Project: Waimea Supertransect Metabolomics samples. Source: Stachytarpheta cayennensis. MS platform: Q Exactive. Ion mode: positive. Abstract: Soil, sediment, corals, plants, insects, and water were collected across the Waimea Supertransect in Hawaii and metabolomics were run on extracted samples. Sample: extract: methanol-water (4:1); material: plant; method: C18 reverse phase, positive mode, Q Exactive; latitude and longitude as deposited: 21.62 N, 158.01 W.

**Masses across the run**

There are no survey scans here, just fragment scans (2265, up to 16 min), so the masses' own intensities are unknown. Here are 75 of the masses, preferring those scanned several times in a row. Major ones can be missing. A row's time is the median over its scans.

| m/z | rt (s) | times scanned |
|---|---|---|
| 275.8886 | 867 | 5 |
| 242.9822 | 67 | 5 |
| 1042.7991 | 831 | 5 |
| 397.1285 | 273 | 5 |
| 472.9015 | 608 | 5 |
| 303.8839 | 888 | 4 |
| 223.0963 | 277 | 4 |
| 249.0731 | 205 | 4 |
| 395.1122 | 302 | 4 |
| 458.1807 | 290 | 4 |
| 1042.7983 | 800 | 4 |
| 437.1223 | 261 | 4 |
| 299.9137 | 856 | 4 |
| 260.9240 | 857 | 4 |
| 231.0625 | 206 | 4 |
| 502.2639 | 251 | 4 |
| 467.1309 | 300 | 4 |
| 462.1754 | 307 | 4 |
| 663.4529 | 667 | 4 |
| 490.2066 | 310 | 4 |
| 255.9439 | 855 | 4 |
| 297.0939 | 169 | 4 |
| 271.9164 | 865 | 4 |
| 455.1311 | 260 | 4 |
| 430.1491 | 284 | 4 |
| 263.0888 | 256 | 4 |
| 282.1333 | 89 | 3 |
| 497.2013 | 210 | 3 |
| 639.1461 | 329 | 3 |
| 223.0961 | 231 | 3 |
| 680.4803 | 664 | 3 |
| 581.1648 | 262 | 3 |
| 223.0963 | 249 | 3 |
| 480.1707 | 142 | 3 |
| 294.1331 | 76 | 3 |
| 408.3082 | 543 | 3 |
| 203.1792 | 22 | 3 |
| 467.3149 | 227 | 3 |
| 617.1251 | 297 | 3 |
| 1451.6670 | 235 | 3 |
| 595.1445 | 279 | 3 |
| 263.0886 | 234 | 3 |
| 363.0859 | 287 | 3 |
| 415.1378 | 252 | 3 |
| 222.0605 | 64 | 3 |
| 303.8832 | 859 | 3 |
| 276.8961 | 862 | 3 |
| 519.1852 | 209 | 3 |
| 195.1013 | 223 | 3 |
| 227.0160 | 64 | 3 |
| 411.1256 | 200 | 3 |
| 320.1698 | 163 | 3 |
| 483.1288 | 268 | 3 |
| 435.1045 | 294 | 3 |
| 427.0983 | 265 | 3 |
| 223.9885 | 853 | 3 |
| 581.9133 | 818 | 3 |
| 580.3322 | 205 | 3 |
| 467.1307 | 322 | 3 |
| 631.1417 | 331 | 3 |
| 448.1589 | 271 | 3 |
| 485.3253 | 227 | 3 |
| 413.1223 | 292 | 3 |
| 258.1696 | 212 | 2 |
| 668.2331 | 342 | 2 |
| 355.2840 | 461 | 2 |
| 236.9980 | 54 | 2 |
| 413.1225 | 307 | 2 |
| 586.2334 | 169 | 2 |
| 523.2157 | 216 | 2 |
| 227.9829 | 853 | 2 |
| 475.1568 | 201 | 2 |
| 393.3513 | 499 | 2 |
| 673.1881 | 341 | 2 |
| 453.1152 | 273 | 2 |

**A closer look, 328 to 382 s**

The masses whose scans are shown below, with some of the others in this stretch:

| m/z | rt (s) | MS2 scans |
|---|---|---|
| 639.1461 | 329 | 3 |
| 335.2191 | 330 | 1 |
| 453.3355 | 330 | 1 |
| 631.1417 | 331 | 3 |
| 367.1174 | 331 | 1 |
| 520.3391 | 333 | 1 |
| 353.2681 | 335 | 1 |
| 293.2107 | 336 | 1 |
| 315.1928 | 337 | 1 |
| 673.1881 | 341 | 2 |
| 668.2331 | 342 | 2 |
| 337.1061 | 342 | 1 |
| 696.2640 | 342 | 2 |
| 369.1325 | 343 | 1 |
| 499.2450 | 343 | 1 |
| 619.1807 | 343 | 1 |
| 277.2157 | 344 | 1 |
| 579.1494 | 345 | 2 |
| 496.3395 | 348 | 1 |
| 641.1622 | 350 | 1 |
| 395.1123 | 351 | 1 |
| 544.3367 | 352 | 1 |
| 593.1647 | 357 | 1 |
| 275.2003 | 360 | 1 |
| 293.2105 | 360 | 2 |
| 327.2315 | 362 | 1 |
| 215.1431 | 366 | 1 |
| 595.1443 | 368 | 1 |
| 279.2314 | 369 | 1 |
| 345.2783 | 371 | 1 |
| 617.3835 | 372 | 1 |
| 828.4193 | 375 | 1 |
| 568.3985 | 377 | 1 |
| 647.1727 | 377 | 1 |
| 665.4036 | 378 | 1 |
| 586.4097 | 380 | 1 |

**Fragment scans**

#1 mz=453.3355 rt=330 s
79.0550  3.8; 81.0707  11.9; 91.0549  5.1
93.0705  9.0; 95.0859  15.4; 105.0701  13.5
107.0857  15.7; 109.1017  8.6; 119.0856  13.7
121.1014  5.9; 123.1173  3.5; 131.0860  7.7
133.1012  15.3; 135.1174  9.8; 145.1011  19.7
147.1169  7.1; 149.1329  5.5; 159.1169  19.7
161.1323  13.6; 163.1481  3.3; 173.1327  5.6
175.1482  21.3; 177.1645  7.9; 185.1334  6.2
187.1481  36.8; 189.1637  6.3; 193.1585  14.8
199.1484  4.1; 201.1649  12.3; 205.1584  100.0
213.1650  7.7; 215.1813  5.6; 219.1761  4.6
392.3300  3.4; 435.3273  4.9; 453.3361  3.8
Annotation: Composition C30H45O3+; not identified further. (p = 1.00). Likely class: Prenol lipids.
Fragment ions: 81.0707 C6H9+; 91.0549 C7H7+; 93.0705 C7H9+; 95.0859 C7H11+; 105.0701 C8H9+; 107.0857 C8H11+; 109.1017 C8H13+; 119.0856 C9H11+; 121.1014 C9H13+; 131.0860 C10H11+; 133.1012 C10H13+; 135.1174 C10H15+; 145.1011 C11H13+; 147.1169 C11H15+; 149.1329 C11H17+; 159.1169 C12H15+; 161.1323 C12H17+; 173.1327 C13H17+; 175.1482 C13H19+; 177.1645 C13H21+; 185.1334 C14H17+; 187.1481 C14H19+; 189.1637 C14H21+; 193.1585 C13H21O+; 199.1484 C15H19+; 201.1649 C15H21+; 205.1584 C14H21O+; 435.3273 C30H43O2+; 453.3361 precursor

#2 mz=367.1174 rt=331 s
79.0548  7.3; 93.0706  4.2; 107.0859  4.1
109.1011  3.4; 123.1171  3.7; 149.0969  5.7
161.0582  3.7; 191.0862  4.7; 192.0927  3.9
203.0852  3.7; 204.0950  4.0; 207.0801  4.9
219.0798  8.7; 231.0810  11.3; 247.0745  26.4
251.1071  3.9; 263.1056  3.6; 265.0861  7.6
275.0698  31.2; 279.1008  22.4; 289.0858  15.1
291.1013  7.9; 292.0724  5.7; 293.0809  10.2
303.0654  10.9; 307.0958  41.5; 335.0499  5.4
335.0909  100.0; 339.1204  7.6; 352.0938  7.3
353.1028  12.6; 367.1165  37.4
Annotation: Composition C21H19O6+; not identified further. (p = 1.00).
Fragment ions: 79.0548 C6H7+; 93.0706 C7H9+; 107.0859 C8H11+; 149.0969 C10H13O+; 191.0862 C15H11+; 207.0801 C15H11O+; 219.0798 C16H11O+; 231.0810 C17H11O+; 265.0861 C17H13O3+; 275.0698 C18H11O3+; 289.0858 C19H13O3+; 291.1013 C19H15O3+; 293.0809 C18H13O4+; 303.0654 C19H11O4+; 335.0909 C20H15O5+; 353.1028 C20H17O6+; 367.1165 precursor

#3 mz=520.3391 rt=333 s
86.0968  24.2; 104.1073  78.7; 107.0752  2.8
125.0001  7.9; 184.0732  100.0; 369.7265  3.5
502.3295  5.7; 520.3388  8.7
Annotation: Lipid: LPC 18:2 (C26H50NO7P, [M+H]+).
Fragment ions: 86.0968 C5H12N+; 104.1073 C5H14NO+; 125.0001 C2H6O4P+; 184.0732 C5H15NO4P+; 502.3295 C26H49NO6P+; 520.3388 precursor

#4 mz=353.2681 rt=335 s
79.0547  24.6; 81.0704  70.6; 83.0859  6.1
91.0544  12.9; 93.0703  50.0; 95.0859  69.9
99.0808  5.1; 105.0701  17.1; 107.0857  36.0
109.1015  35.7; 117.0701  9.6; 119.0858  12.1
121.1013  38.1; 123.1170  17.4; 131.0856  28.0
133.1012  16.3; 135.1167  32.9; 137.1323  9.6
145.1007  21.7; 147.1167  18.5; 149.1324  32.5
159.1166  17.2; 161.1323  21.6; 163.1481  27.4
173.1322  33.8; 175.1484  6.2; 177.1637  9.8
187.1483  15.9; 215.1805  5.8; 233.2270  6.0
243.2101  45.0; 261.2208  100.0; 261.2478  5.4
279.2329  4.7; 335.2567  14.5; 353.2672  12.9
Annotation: Composition C21H37O4+; not identified further. (p = 1.00). Likely class: Fatty Acyls.
Fragment ions: 79.0547 C6H7+; 81.0704 C6H9+; 83.0859 C6H11+; 91.0544 C7H7+; 93.0703 C7H9+; 95.0859 C7H11+; 99.0808 C6H11O+; 105.0701 C8H9+; 107.0857 C8H11+; 109.1015 C8H13+; 117.0701 C9H9+; 119.0858 C9H11+; 121.1013 C9H13+; 123.1170 C9H15+; 131.0856 C10H11+; 133.1012 C10H13+; 135.1167 C10H15+; 137.1323 C10H17+; 145.1007 C11H13+; 147.1167 C11H15+; 149.1324 C11H17+; 159.1166 C12H15+; 161.1323 C12H17+; 163.1481 C12H19+; 173.1322 C13H17+; 175.1484 C13H19+; 177.1637 C13H21+; 187.1483 C14H19+; 233.2270 C17H29+; 243.2101 C18H27+; 261.2208 C18H29O+; 279.2329 C18H31O2+; 353.2672 precursor

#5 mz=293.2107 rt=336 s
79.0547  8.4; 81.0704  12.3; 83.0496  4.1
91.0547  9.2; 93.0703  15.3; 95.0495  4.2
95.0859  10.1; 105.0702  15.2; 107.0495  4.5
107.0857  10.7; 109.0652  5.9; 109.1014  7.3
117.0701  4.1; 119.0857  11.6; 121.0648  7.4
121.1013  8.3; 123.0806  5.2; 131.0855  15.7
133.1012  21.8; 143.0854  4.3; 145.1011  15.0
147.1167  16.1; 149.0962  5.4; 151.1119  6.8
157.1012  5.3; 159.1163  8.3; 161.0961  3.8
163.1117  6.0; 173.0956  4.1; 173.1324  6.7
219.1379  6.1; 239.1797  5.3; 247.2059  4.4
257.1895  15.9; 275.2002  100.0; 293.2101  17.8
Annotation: Likely formula C18H28O3 ([M+H]+, ion C18H29O3+). (p = 0.84).
Ranked candidates for C18H28O3 [M+H]+: 10-OPDA, CCC=CCC1C=CC(=O)C1CCCCCCCC(=O)O, p=0.08; 8-[3-oxo-2-[(E)-pent-2-enyl]cyclopenten-1-yl]octanoic acid, CCC=CCC1=C(CCCCCCCC(=O)O)CCC1=O, p=0.08; something else, p=0.84
Fragment ions: 79.0547 C6H7+; 81.0704 C6H9+; 83.0496 C5H7O+; 91.0547 C7H7+; 93.0703 C7H9+; 95.0495 C6H7O+; 95.0859 C7H11+; 105.0702 C8H9+; 107.0495 C7H7O+; 107.0857 C8H11+; 109.0652 C7H9O+; 109.1014 C8H13+; 117.0701 C9H9+; 119.0857 C9H11+; 121.0648 C8H9O+; 121.1013 C9H13+; 123.0806 C8H11O+; 131.0855 C10H11+; 133.1012 C10H13+; 143.0854 C11H11+; 145.1011 C11H13+; 147.1167 C11H15+; 149.0962 C10H13O+; 151.1119 C10H15O+; 157.1012 C12H13+; 159.1163 C12H15+; 163.1117 C11H15O+; 173.1324 C13H17+; 219.1379 C14H19O2+; 239.1797 C18H23+; 247.2059 C17H27O+; 257.1895 C18H25O+; 275.2002 C18H27O2+; 293.2101 precursor

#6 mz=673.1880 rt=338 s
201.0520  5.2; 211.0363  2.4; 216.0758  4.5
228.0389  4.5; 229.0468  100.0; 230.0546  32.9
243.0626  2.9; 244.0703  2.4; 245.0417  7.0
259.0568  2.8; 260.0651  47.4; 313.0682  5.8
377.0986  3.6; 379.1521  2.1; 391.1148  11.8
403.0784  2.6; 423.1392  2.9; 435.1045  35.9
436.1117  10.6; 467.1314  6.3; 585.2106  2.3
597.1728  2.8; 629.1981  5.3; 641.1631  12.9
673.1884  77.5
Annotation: Likely formula C34H34O13 ([M+Na]+, ion C34H34NaO13+). (p = 0.93). Likely class: Benzene and substituted derivatives.
Fragment ions: 201.0520 C10H10NaO3+; 229.0468 C11H10NaO4+; 230.0546 C11H11NaO4+•; 245.0417 C11H10NaO5+; 260.0651 C12H13NaO5+•; 313.0682 C15H14NaO6+; 391.1148 C21H20NaO6+; 435.1045 C22H20NaO8+; 467.1314 C23H24NaO9+; 629.1981 C33H34NaO11+; 641.1631 C33H30NaO12+; 673.1884 precursor

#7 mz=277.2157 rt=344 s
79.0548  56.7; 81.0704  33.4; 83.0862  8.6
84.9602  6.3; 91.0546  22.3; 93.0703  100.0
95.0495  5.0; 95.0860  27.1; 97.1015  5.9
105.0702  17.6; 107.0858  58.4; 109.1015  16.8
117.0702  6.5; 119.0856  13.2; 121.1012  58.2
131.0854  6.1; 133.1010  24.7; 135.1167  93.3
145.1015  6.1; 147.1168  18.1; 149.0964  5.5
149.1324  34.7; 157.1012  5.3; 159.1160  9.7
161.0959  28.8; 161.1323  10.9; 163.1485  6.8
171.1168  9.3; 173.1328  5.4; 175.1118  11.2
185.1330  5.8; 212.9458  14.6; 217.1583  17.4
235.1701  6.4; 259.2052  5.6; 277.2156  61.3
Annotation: Composition C18H29O2+; not identified further. (p = 1.00).
Fragment ions: 79.0548 C6H7+; 81.0704 C6H9+; 83.0862 C6H11+; 91.0546 C7H7+; 93.0703 C7H9+; 95.0495 C6H7O+; 95.0860 C7H11+; 97.1015 C7H13+; 105.0702 C8H9+; 107.0858 C8H11+; 109.1015 C8H13+; 117.0702 C9H9+; 119.0856 C9H11+; 121.1012 C9H13+; 131.0854 C10H11+; 133.1010 C10H13+; 135.1167 C10H15+; 145.1015 C11H13+; 147.1168 C11H15+; 149.0964 C10H13O+; 149.1324 C11H17+; 161.0959 C11H13O+; 161.1323 C12H17+; 163.1485 C12H19+; 173.1328 C13H17+; 175.1118 C12H15O+; 217.1583 C15H21O+; 235.1701 C15H23O2+; 259.2052 C18H27O+; 277.2156 precursor

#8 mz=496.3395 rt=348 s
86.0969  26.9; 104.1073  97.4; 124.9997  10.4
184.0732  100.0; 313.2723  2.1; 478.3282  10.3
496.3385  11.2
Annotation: Fragments are those of a lysophosphatidylcholine. Mass fits LPC 16:0, C24H50NO7P, as [M+H]+.
Fragment ions: 86.0969 C5H12N+; 104.1073 C5H14NO+; 124.9997 C2H6O4P+; 184.0732 C5H15NO4P+; 478.3282 C24H49NO6P+; 496.3385 precursor

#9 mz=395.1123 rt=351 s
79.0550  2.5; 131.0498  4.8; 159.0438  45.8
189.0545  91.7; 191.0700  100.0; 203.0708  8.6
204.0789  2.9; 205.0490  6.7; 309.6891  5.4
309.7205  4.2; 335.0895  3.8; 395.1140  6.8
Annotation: Tentative composition C22H19O7+. (p = 0.87).
Ranked candidates for C22H18O7 [M+H]+: COC1CC(=O)c2cccc3c2C12Oc1cccc4c1C(O3)(O2)C(OC)CC4=O (in silico), p=0.10; something else, p=0.90
Fragment ions: 131.0498 C9H7O+; 159.0438 C10H7O2+; 189.0545 C11H9O3+; 191.0700 C11H11O3+; 203.0708 C12H11O3+; 205.0490 C11H9O4+; 395.1140 precursor

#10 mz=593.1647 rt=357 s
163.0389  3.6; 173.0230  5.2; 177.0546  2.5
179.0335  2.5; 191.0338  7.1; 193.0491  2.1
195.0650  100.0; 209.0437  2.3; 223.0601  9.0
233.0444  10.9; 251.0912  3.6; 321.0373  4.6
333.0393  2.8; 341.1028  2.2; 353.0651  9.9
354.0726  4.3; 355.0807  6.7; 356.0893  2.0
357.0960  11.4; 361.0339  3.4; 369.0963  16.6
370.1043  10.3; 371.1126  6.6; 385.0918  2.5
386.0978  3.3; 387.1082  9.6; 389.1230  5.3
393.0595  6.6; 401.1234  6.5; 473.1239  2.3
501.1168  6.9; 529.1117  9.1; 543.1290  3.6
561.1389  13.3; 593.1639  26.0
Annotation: Tentative composition C31H29O12+. (p = 0.69).
Fragment ions: 191.0338 C10H7O4+; 195.0650 C10H11O4+; 223.0601 C11H11O5+; 233.0444 C12H9O5+; 353.0651 C19H13O7+; 355.0807 C19H15O7+; 369.0963 C20H17O7+; 370.1043 C20H18O7+•; 371.1126 C20H19O7+; 387.1082 C20H19O8+; 389.1230 C20H21O8+; 401.1234 C21H21O8+; 561.1389 C30H25O11+; 593.1639 precursor

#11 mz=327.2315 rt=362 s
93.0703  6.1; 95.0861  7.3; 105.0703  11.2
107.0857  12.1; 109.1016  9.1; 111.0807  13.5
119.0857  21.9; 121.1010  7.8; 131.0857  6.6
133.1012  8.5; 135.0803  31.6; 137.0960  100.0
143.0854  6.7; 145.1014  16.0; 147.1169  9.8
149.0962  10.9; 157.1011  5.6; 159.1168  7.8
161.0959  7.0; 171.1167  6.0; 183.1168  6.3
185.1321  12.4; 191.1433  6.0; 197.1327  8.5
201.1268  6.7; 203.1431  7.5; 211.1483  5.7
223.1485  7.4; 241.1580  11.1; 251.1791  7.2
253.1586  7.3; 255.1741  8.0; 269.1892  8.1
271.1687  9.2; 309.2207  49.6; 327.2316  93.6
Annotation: Composition C22H31O2+; not identified further. (p = 1.00).
Fragment ions: 93.0703 C7H9+; 95.0861 C7H11+; 105.0703 C8H9+; 107.0857 C8H11+; 109.1016 C8H13+; 111.0807 C7H11O+; 119.0857 C9H11+; 121.1010 C9H13+; 131.0857 C10H11+; 133.1012 C10H13+; 135.0803 C9H11O+; 137.0960 C9H13O+; 143.0854 C11H11+; 145.1014 C11H13+; 147.1169 C11H15+; 149.0962 C10H13O+; 157.1011 C12H13+; 159.1168 C12H15+; 161.0959 C11H13O+; 171.1167 C13H15+; 183.1168 C14H15+; 185.1321 C14H17+; 191.1433 C13H19O+; 197.1327 C15H17+; 201.1268 C14H17O+; 203.1431 C14H19O+; 211.1483 C16H19+; 223.1485 C17H19+; 241.1580 C17H21O+; 251.1791 C19H23+; 253.1586 C18H21O+; 255.1741 C18H23O+; 271.1687 C18H23O2+; 309.2207 C22H29O+; 327.2316 precursor

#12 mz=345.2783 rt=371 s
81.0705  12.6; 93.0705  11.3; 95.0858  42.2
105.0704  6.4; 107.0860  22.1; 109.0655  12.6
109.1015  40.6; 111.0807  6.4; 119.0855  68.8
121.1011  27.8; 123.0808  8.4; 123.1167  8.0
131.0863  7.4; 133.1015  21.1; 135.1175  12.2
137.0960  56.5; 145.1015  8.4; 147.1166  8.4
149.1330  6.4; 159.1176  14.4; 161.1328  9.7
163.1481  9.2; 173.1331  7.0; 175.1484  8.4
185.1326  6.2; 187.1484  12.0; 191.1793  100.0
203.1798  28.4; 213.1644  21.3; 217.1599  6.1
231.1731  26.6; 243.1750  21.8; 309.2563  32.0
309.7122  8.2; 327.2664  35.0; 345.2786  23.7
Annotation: Composition C23H37O2+; not identified further. (p = 0.99).
Fragment ions: 81.0705 C6H9+; 93.0705 C7H9+; 95.0858 C7H11+; 105.0704 C8H9+; 107.0860 C8H11+; 109.0655 C7H9O+; 109.1015 C8H13+; 111.0807 C7H11O+; 119.0855 C9H11+; 121.1011 C9H13+; 123.0808 C8H11O+; 123.1167 C9H15+; 131.0863 C10H11+; 133.1015 C10H13+; 135.1175 C10H15+; 137.0960 C9H13O+; 145.1015 C11H13+; 147.1166 C11H15+; 149.1330 C11H17+; 159.1176 C12H15+; 161.1328 C12H17+; 163.1481 C12H19+; 173.1331 C13H17+; 175.1484 C13H19+; 185.1326 C14H17+; 187.1484 C14H19+; 191.1793 C14H23+; 203.1798 C15H23+; 213.1644 C16H21+; 243.1750 C17H23O+; 345.2786 precursor

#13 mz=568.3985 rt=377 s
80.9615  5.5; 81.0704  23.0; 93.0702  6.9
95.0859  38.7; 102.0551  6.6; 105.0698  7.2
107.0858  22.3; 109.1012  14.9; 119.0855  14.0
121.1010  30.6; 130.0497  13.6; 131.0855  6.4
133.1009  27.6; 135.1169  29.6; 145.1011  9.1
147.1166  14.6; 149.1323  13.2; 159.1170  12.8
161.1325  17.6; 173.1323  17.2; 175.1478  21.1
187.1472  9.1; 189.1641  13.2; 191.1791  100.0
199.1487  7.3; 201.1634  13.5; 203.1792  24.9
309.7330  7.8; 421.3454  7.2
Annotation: Composition C35H54NO5+; not identified further. (p = 1.00). Likely class: Prenol lipids.
Ranked candidates for C35H55NO6 [M+H-H2O]+: CC1CCC2(C(=O)NC(CCC(=O)O)C(=O)O)CCC3(C)C(=CCC4C5(C)CCC(O)C(C)(C)C5CCC43C)C2C1C, p=0.10; C=C(C)C1CCC2(C(=O)NC(CCC(=O)O)C(=O)O)CCC3(C)C(CCC4C5(C)CCC(O)C(C)(C)C5CCC43C)C12, p=0.08; CC1(C)CCC2(C(=O)NC(CCC(=O)O)C(=O)O)CCC3(C)C(=CCC4C5(C)CCC(O)C(C)(C)C5CCC43C)C2C1, p=0.06; something else, p=0.76
Fragment ions: 81.0704 C6H9+; 93.0702 C7H9+; 95.0859 C7H11+; 102.0551 C4H8NO2+; 105.0698 C8H9+; 107.0858 C8H11+; 109.1012 C8H13+; 119.0855 C9H11+; 121.1010 C9H13+; 130.0497 C5H8NO3+; 131.0855 C10H11+; 133.1009 C10H13+; 135.1169 C10H15+; 145.1011 C11H13+; 147.1166 C11H15+; 149.1323 C11H17+; 159.1170 C12H15+; 161.1325 C12H17+; 173.1323 C13H17+; 175.1478 C13H19+; 189.1641 C14H21+; 191.1791 C14H23+; 199.1487 C15H19+; 201.1634 C15H21+; 203.1792 C15H23+

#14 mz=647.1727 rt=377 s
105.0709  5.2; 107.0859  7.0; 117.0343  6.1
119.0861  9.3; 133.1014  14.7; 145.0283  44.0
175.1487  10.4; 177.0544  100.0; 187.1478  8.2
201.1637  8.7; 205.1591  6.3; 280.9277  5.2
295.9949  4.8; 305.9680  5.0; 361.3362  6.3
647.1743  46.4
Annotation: By mass alone: 133.1014 C10H13+, 119.0861 C9H11+, 107.0859 C8H11+.

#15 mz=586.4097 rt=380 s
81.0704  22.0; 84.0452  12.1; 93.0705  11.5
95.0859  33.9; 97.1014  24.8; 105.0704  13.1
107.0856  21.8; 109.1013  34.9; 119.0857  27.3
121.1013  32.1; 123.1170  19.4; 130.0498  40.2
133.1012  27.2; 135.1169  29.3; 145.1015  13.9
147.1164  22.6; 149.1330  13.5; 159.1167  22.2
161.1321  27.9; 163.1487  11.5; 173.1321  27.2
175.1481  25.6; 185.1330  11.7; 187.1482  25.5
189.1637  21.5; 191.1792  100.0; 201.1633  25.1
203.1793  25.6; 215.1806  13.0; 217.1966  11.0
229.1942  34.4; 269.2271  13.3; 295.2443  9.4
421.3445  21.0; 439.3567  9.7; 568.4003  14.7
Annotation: Composition C35H56NO6+; not identified further. (p = 0.98).
Fragment ions: 81.0704 C6H9+; 84.0452 C4H6NO+; 93.0705 C7H9+; 95.0859 C7H11+; 97.1014 C7H13+; 105.0704 C8H9+; 107.0856 C8H11+; 109.1013 C8H13+; 119.0857 C9H11+; 121.1013 C9H13+; 123.1170 C9H15+; 130.0498 C5H8NO3+; 133.1012 C10H13+; 135.1169 C10H15+; 145.1015 C11H13+; 147.1164 C11H15+; 149.1330 C11H17+; 159.1167 C12H15+; 161.1321 C12H17+; 163.1487 C12H19+; 173.1321 C13H17+; 175.1481 C13H19+; 185.1330 C14H17+; 187.1482 C14H19+; 189.1637 C14H21+; 191.1792 C14H23+; 201.1633 C15H21+; 203.1793 C15H23+; 215.1806 C16H23+; 269.2271 C20H29+; 439.3567 C30H47O2+; 568.4003 C35H54NO5+

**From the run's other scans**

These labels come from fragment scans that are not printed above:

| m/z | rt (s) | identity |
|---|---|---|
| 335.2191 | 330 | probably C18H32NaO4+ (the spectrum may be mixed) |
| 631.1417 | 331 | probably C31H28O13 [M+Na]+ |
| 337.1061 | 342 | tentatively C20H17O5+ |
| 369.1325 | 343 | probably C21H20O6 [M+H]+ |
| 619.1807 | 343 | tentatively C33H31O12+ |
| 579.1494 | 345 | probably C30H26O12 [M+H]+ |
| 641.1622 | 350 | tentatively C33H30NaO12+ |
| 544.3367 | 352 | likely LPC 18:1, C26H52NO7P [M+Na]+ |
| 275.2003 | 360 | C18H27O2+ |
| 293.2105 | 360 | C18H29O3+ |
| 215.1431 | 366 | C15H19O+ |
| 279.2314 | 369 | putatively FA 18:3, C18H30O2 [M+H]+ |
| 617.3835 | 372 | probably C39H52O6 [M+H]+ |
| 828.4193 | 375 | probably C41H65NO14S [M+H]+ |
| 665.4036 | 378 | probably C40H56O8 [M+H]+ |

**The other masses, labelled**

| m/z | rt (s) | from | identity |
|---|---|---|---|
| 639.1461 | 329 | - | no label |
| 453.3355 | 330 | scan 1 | C30H45O3+ |
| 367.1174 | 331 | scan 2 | C21H19O6+ |
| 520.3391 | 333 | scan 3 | LPC 18:2, C26H50NO7P [M+H]+ |
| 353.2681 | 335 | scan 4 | C21H37O4+ |
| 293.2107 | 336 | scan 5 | probably C18H28O3 [M+H]+ |
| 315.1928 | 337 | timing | probably [M+Na]+ of the molecule that gives 293.2107 (C18H28O3) |
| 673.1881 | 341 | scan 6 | probably C34H34O13 [M+Na]+ |
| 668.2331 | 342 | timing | probably [M+NH4]+ of the molecule that gives 673.1881 (C34H34O13) |
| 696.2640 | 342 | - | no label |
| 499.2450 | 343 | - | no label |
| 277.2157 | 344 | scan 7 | C18H29O2+ |
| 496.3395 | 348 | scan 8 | LPC 16:0, C24H50NO7P [M+H]+ |
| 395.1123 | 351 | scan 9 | tentatively C22H19O7+ |
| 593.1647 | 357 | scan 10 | tentatively C31H29O12+ |
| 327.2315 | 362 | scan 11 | C22H31O2+ |
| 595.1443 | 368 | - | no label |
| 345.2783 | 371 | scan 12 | C23H37O2+ |
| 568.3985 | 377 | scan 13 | C35H54NO5+ |
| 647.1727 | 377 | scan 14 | no label |
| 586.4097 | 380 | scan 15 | C35H56NO6+ |

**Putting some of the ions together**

- At 336 s, 2 masses probably come from one molecule, C18H28O3: 293.2107 [M+H]+ and 315.1928 [M+Na]+.
- At 341 s, 2 masses probably come from one molecule, C34H34O13: 673.1881 [M+Na]+ and 668.2331 [M+NH4]+.